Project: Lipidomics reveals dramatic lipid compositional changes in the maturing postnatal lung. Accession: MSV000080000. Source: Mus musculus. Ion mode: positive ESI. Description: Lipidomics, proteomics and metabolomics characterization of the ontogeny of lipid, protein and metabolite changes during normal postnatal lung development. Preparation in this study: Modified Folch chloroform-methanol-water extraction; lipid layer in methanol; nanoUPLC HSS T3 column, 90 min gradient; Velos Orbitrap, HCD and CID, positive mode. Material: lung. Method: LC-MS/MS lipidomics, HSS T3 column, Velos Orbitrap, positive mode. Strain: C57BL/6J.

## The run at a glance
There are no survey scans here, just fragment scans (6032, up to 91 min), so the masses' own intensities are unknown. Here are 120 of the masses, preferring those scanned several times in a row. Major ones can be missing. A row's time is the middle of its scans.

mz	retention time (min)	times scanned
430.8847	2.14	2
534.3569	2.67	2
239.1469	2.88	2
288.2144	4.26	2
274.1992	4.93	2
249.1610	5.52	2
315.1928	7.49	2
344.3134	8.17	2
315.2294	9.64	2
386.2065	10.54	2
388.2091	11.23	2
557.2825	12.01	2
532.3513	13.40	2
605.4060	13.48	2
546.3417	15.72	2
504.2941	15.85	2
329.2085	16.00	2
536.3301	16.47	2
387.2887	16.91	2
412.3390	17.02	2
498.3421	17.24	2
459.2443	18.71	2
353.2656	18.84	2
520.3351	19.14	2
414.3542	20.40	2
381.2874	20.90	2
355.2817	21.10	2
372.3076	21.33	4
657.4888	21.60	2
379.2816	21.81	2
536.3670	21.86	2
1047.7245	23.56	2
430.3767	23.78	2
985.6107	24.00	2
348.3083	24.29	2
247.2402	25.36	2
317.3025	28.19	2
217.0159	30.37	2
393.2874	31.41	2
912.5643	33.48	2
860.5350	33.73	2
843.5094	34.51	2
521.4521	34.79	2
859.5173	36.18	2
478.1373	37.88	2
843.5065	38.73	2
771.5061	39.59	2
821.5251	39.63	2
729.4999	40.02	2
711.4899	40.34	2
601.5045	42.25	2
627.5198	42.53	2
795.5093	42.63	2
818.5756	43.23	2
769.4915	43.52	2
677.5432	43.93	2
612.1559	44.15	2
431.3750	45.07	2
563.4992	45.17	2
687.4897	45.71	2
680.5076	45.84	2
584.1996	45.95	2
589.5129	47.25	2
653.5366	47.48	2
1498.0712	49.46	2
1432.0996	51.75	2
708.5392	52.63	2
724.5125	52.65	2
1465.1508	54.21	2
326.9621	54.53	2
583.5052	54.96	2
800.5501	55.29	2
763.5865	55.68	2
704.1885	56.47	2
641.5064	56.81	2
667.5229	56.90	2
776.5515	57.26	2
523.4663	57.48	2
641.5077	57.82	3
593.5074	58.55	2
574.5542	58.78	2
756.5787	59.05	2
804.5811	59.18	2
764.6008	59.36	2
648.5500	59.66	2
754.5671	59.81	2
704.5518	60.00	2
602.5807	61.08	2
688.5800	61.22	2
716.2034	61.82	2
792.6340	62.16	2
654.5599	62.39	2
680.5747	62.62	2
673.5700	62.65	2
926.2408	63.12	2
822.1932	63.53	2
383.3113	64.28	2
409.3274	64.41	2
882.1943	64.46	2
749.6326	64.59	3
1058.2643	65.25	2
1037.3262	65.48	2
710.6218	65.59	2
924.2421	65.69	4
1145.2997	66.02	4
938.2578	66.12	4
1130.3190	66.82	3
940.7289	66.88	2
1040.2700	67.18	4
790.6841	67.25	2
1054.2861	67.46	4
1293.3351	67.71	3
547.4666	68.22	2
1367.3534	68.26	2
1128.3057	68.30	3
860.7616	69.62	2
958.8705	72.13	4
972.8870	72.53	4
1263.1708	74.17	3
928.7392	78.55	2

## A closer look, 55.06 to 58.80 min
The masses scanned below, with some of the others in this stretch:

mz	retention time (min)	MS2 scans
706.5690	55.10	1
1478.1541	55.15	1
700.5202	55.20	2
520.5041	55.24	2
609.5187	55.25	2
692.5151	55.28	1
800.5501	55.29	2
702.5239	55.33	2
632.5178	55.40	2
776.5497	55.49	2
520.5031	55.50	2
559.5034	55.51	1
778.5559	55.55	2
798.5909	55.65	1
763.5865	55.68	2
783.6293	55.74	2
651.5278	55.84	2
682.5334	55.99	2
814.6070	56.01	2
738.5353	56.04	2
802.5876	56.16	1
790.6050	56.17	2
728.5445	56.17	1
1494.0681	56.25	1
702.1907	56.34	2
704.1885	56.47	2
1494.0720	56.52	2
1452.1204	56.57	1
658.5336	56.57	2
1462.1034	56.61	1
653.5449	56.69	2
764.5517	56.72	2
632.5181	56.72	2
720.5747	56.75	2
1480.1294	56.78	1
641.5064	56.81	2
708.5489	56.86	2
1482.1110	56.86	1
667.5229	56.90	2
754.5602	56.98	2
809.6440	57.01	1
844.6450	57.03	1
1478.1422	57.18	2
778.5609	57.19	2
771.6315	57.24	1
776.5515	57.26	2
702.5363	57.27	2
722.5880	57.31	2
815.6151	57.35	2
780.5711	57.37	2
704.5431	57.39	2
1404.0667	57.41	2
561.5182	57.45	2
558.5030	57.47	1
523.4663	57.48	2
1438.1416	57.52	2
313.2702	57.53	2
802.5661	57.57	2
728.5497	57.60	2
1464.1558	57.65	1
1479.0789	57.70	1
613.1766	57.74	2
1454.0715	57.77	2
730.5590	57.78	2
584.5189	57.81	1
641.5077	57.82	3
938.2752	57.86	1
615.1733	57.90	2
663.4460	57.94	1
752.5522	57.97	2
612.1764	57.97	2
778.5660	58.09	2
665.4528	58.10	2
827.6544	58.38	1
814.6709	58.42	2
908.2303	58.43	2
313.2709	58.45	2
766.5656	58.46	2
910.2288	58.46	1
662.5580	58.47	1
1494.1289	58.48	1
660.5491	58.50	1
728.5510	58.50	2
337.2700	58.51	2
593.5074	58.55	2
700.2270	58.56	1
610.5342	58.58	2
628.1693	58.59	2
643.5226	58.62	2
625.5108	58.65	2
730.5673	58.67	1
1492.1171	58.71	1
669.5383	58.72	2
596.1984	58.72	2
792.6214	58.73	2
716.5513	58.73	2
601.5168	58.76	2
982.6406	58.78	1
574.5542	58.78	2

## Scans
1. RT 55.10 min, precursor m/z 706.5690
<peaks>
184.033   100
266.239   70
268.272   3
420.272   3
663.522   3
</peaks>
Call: Best ion formula, uncertain: C39H81NO7P+. This scan alone may not settle the call.

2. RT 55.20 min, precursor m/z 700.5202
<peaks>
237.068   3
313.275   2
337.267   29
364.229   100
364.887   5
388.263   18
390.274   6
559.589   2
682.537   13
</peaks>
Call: Ion formula C39H75NO7P+; adduct and structure open. Likely class: Glycerophospholipids. This scan alone may not settle the call.
Peaks:
390.274: C20H41NO4P+

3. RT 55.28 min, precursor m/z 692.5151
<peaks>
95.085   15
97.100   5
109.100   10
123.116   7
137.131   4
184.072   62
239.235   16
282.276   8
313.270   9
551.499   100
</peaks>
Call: Ion formula C37H75NO8P+; adduct and structure open. Likely class: Glycerophospholipids.
Peaks:
551.499: C35H67O4+
282.276: C18H36NO+
239.235: C16H31O+
184.072: C5H15NO4P+
137.131: C10H17+
123.116: C9H15+
109.100: C8H13+
97.100: C7H13+
95.085: C7H11+

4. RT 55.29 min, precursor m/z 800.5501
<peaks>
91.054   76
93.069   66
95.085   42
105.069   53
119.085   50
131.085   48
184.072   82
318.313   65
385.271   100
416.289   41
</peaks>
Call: Best ion formula, uncertain: C47H79NO7P+.
Peaks:
416.289: C22H43NO4P+
385.271: C25H37O3+
318.313: C22H40N+
184.072: C5H15NO4P+
131.085: C10H11+
119.085: C9H11+
105.069: C8H9+
95.085: C7H11+
93.069: C7H9+
91.054: C7H7+

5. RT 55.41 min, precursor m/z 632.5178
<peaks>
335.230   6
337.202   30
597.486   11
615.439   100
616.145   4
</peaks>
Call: Ion formula C39H70NO5+; adduct and structure open. This scan alone may not settle the call. Much of the strong signal is not assigned to this ion.

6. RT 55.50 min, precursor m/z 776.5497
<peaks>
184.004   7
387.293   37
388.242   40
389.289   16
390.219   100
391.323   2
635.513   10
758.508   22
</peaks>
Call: Best ion formula, uncertain: C45H79NO7P+. Likely class: Glycerophospholipids.
Peaks:
635.513: C39H72O4P+
390.219: C29H28N+
389.289: C24H39NO3+•

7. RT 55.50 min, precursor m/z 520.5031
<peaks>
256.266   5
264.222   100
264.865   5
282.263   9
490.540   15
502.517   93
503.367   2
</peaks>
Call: Ion formula C34H66NO2+; adduct and structure open. This scan alone may not settle the call. Much of the strong signal is not assigned to this ion.

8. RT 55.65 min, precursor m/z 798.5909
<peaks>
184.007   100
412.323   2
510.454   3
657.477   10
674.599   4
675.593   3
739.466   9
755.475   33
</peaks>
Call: Best ion formula, uncertain: C45H85NO8P+. This scan alone may not settle the call.

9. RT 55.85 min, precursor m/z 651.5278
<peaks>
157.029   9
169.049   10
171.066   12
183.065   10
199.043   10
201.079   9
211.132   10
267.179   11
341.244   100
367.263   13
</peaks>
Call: Ion formula C43H71O4+; adduct and structure open. This scan alone may not settle the call. Much of the strong signal is not assigned to this ion.

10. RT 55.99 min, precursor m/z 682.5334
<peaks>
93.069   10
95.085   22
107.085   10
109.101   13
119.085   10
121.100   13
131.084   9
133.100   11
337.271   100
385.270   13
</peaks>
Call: Best ion formula, uncertain: C43H72NO5+.
Peaks:
385.270: C25H37O3+
337.271: C21H37O3+
133.100: C10H13+
131.084: C10H11+
121.100: C9H13+
119.085: C9H11+
109.101: C8H13+
107.085: C8H11+
95.085: C7H11+
93.069: C7H9+

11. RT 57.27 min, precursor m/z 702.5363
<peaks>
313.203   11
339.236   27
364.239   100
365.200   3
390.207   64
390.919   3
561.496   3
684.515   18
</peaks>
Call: Best ion formula, uncertain: C39H77NO7P+.

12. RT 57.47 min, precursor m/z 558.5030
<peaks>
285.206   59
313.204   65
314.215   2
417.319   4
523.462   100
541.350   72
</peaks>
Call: Best ion formula, uncertain: C33H68NO5+. This scan alone may not settle the call.

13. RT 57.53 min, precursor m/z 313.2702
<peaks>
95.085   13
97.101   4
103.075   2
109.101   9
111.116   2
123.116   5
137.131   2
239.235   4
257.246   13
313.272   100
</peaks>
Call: Probably MG 16:0, C19H38O4, as [M+H-H2O]+.
Peaks:
313.272: C19H37O3+ precursor
257.246: C16H33O2+ (C3H4O lost)
239.235: C16H31O+ (C3H6O2 lost)
137.131: C10H17+
123.116: C9H15+
111.116: C8H15+
109.101: C8H13+
103.075: C5H11O2+
97.101: C7H13+
95.085: C7H11+

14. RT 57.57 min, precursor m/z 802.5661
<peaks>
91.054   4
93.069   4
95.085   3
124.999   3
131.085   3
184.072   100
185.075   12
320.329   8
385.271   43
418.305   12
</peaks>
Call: Ion formula C47H81NO7P+; adduct and structure open. Likely class: Glycerophospholipids.
Peaks:
418.305: C22H45NO4P+
385.271: C25H37O3+
320.329: C22H42N+
184.072: C5H15NO4P+
91.054: C7H7+

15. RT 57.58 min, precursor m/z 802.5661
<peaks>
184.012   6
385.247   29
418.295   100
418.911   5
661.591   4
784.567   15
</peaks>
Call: Ion formula C47H81NO7P+; adduct and structure open. This scan alone may not settle the call.

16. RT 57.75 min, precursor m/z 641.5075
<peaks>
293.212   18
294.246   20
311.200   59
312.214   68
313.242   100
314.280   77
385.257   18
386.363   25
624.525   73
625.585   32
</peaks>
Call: Best ion formula, uncertain: C41H69O5+. This scan alone may not settle the call. Much of the strong signal is not assigned to this ion.

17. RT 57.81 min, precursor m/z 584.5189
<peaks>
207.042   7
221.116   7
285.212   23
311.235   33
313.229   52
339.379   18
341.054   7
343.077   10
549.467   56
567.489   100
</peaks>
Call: Best ion formula, uncertain: C35H70NO5+. Much of the strong signal is not assigned to this ion.

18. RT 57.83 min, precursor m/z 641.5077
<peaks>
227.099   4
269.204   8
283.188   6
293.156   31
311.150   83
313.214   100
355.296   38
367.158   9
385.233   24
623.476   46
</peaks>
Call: Ion formula C41H69O5+; adduct and structure open. This scan alone may not settle the call.

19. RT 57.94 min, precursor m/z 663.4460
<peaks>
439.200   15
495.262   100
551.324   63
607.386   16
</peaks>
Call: Likely Tris(2,4-di-tert-butylphenyl)phosphate, CC(C)(C)c1ccc(OP(=O)(Oc2ccc(C(C)(C)C)cc2C(C)(C)C)Oc2ccc(C(C)(C)C)cc2C(C)(C)C)c(C(C)(C)C)c1 or a close isomer (C42H63O4P, [M+H]+). Likely class: Organic phosphoric acids and derivatives.
Peaks:
607.386: C38H56O4P+ (C4H8 lost)
551.324: C34H48O4P+
495.262: C30H40O4P+
439.200: C26H32O4P+
Possible structures for C42H63O4P [M+H]+ (probability):
Tris(2,4-di-tert-butylphenyl)phosphate, CC(C)(C)c1ccc(OP(=O)(Oc2ccc(C(C)(C)C)cc2C(C)(C)C)Oc2ccc(C(C)(C)C)cc2C(C)(C)C)c(C(C)(C)C)c1 (40%)
tris(3,5-ditert-butylphenyl) phosphate, CC(C)(C)c1cc(OP(=O)(Oc2cc(C(C)(C)C)cc(C(C)(C)C)c2)Oc2cc(C(C)(C)C)cc(C(C)(C)C)c2)cc(C(C)(C)C)c1 (4%)
other (56%)

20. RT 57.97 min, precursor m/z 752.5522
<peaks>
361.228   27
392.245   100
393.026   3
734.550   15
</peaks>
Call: Best ion formula, uncertain: C43H79NO7P+.
Peaks:
392.245: C23H37O3P+•

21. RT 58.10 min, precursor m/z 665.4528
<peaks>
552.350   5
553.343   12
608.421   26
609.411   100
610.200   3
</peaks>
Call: Best ion formula, uncertain: C42H64O4P+. The selected precursor is its M+2 isotope peak.

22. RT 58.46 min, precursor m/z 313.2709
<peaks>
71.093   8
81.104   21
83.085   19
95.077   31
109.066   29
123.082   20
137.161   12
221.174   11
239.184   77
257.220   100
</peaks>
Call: Best ion formula, uncertain: C19H37O3+. Much of the strong signal is not assigned to this ion.

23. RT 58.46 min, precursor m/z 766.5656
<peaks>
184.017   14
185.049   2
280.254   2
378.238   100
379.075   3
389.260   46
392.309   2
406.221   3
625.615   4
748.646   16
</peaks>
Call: Ion formula C44H81NO7P+; adduct and structure open. Likely class: Glycerophospholipids. This scan alone may not settle the call.
Peaks:
378.238: C18H37NO5P+

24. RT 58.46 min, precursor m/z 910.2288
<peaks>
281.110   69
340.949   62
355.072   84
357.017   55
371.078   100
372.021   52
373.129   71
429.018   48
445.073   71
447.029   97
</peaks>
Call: Reads as siloxane background ion. This scan alone may not settle the call.

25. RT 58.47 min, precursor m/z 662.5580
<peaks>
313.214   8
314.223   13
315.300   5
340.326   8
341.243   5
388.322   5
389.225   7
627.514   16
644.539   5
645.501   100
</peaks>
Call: Best ion formula, uncertain: C41H74NO5+. The selected precursor is its M+2 isotope peak.

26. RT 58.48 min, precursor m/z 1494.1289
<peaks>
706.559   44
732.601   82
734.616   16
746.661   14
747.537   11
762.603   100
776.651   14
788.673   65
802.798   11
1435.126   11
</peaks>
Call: Best ion formula, uncertain: C80H164N2NaO16P2+. This ion alone may not settle the call. Much of the strong signal is not assigned to this ion.

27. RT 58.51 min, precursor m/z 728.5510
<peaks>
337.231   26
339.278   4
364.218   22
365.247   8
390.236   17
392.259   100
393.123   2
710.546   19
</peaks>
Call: Likely formula C41H78NO7P ([M+H]+, ion C41H79NO7P+). Likely class: Glycerophospholipids. This scan alone may not settle the call.
Peaks:
710.546: C41H77NO6P+ (H2O lost)

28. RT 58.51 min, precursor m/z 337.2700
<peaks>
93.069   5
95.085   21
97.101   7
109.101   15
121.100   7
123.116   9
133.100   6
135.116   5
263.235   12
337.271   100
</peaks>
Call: Probably MG 18:2, C21H38O4, as [M+H-H2O]+.
Peaks:
337.271: C21H37O3+ precursor
263.235: C18H31O+ (C3H6O2 lost)
135.116: C10H15+
133.100: C10H13+
123.116: C9H15+
121.100: C9H13+
109.101: C8H13+
97.101: C7H13+
95.085: C7H11+
93.069: C7H9+

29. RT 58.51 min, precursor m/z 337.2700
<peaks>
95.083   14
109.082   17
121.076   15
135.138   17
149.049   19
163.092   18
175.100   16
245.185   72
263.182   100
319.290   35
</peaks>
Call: Ion formula C21H37O3+; adduct and structure open. This scan alone may not settle the call. Much of the strong signal is not assigned to this ion.

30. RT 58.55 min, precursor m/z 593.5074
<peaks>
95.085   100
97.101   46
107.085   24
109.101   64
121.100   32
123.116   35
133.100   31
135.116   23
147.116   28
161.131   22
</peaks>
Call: Likely formula C37H68O5 ([M+H]+, ion C37H69O5+). Likely class: Glycerolipids.
Peaks:
161.131: C12H17+
147.116: C11H15+
135.116: C10H15+
133.100: C10H13+
123.116: C9H15+
121.100: C9H13+
109.101: C8H13+
107.085: C8H11+
97.101: C7H13+
95.085: C7H11+

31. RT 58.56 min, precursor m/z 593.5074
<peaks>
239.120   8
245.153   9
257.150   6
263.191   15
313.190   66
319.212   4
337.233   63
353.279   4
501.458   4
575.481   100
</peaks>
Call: Ion formula C37H69O5+; adduct and structure open. This scan alone may not settle the call. Much of the strong signal is not assigned to this ion.

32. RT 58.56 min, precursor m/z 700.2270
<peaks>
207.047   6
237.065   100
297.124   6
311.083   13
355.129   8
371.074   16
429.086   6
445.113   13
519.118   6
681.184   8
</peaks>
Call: Ranked ion formulas (unconfirmed): C34H39FN3O10S+, score 0.81. Top candidate: [M+H]+ of C34H38FN3O10S. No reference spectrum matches.

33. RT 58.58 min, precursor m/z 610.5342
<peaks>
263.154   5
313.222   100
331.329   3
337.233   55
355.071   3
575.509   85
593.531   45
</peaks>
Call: Best ion formula, uncertain: C37H72NO5+.

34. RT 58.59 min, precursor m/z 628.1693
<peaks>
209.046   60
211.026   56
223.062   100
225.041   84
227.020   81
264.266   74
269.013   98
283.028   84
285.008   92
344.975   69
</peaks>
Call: No confident formula. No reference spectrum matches.

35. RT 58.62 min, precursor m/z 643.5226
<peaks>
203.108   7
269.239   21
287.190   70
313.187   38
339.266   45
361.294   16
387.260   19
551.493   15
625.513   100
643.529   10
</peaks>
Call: Ion formula C41H71O5+; adduct and structure open. This scan alone may not settle the call. Much of the strong signal is not assigned to this ion.

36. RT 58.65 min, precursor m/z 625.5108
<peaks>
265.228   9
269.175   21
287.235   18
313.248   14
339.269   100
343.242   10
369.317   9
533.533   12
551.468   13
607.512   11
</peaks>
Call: Best ion formula, uncertain: C41H69O4+. This scan alone may not settle the call.

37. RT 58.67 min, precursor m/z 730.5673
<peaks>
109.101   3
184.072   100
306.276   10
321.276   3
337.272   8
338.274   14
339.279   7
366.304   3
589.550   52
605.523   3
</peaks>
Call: Ion formula C41H81NO7P+; adduct and structure open. Likely class: Glycerophospholipids.
Peaks:
589.550: C39H73O3+
337.272: C21H37O3+
184.072: C5H15NO4P+

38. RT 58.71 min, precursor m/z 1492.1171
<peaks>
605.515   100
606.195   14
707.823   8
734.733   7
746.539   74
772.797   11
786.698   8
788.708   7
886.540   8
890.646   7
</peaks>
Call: Best ion formula, uncertain: C82H161N2O16P2+. This ion alone may not settle the call. Much of the strong signal is not assigned to this ion.

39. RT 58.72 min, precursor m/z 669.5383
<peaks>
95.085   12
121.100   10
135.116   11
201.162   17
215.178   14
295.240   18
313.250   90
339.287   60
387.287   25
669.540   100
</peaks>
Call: Best ion formula, uncertain: C43H73O5+.
Peaks:
669.540: C43H73O5+ precursor
387.287: C25H39O3+
339.287: C21H39O3+
313.250: C22H33O+
295.240: C22H31+
215.178: C16H23+
201.162: C15H21+
135.116: C10H15+
121.100: C9H13+
95.085: C7H11+

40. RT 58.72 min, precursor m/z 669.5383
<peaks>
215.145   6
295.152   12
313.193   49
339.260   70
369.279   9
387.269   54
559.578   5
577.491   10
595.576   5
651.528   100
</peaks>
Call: Likely formula C43H72O5 ([M+H]+, ion C43H73O5+).

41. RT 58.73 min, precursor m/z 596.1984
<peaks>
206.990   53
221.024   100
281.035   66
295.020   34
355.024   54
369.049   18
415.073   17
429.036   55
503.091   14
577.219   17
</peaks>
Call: Reads as siloxane background ion. This scan alone may not settle the call.

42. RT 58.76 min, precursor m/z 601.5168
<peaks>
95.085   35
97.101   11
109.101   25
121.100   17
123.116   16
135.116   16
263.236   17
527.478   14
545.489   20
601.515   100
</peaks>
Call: Likely formula C39H70O5 ([M+H-H2O]+, ion C39H69O4+).
Peaks:
601.515: C39H69O4+ precursor
545.489: C36H65O3+ (C3H4O lost)
527.478: C36H63O2+ (C3H6O2 lost)
263.236: C18H31O+
135.116: C10H15+
123.116: C9H15+
121.100: C9H13+
109.101: C8H13+
97.101: C7H13+
95.085: C7H11+

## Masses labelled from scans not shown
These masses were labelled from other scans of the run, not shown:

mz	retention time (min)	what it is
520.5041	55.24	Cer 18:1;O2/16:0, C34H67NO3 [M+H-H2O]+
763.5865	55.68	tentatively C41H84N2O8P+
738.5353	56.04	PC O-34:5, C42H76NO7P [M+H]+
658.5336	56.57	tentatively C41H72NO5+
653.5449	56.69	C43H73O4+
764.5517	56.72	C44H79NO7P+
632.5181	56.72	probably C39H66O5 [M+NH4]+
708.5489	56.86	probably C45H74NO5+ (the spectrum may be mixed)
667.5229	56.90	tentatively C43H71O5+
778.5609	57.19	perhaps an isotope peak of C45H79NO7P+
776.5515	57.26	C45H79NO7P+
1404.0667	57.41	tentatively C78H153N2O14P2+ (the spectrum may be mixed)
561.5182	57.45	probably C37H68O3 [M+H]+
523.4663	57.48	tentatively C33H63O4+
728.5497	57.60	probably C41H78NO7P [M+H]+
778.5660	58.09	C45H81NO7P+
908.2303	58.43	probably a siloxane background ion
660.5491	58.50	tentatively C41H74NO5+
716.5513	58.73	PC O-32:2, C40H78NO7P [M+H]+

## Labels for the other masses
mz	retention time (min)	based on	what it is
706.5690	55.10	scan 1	tentatively C39H81NO7P+
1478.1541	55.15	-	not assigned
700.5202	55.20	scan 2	probably C39H75NO7P+
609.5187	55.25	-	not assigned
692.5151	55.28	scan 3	C37H75NO8P+
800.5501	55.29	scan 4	tentatively C47H79NO7P+
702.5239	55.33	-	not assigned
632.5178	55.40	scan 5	probably C39H70NO5+ (the spectrum may be mixed)
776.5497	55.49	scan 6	tentatively C45H79NO7P+
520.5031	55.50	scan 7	probably C34H66NO2+ (the spectrum may be mixed)
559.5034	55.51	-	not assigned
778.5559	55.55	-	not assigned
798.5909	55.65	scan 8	tentatively C45H85NO8P+
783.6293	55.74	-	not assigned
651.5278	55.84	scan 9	probably C43H71O4+ (the spectrum may be mixed)
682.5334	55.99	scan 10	tentatively C43H72NO5+
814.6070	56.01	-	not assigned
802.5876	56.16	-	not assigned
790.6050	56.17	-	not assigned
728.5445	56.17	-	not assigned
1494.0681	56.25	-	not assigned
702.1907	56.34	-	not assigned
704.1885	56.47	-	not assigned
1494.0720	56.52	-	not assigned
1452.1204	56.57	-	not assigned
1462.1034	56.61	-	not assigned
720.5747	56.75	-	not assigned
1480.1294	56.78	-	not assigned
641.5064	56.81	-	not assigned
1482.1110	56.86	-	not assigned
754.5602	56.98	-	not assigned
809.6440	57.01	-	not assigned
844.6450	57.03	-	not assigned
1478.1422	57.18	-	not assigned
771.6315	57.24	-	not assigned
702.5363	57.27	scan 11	tentatively C39H77NO7P+
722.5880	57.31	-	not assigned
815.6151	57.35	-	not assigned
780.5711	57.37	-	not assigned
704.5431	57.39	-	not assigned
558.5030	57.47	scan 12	tentatively C33H68NO5+
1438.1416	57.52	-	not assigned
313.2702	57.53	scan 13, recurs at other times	likely MG 16:0, C19H38O4 [M+H-H2O]+ (perhaps background, or a peak's tail)
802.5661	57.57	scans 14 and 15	C47H81NO7P+
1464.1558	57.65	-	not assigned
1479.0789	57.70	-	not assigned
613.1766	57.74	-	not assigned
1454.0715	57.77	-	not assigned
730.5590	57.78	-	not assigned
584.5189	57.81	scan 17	tentatively C35H70NO5+ (the spectrum may be mixed)
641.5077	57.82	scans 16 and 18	tentatively C41H69O5+ (the spectrum may be mixed)
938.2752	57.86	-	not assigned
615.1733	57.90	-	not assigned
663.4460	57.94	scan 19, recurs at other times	likely Tris(2,4-di-tert-butylphenyl)phosphate or an isomer, C42H63O4P [M+H]+, usually a lab contaminant (perhaps background, or a peak's tail)
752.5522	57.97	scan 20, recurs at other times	tentatively C43H79NO7P+ (perhaps background, or a peak's tail)
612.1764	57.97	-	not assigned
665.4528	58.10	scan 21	perhaps an isotope peak of C42H64O4P+
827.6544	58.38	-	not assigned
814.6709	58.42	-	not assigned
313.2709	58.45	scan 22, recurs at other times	tentatively C19H37O3+ (the spectrum may be mixed) (perhaps background, or a peak's tail)
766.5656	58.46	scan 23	probably C44H81NO7P+
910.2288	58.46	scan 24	probably a siloxane background ion
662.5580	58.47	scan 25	perhaps an isotope peak of C41H74NO5+
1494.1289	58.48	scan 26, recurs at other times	tentatively C80H164N2NaO16P2+ (the spectrum may be mixed) (perhaps background, or a peak's tail)
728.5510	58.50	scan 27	probably C41H78NO7P [M+H]+
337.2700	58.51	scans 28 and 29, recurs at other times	likely MG 18:2, C21H38O4 [M+H-H2O]+ (perhaps background, or a peak's tail)
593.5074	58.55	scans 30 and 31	probably C37H68O5 [M+H]+
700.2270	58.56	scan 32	not assigned
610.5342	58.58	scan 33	tentatively C37H72NO5+
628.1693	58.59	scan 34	not assigned
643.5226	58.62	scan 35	probably C41H71O5+ (the spectrum may be mixed)
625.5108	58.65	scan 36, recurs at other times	tentatively C41H69O4+ (perhaps background, or a peak's tail)
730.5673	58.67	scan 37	C41H81NO7P+
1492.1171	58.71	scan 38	tentatively C82H161N2O16P2+ (the spectrum may be mixed)
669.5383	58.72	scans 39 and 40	probably C43H72O5 [M+H]+
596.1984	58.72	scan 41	probably a siloxane background ion
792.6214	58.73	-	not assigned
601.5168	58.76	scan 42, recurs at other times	probably C39H70O5 [M+H-H2O]+ (perhaps background, or a peak's tail)
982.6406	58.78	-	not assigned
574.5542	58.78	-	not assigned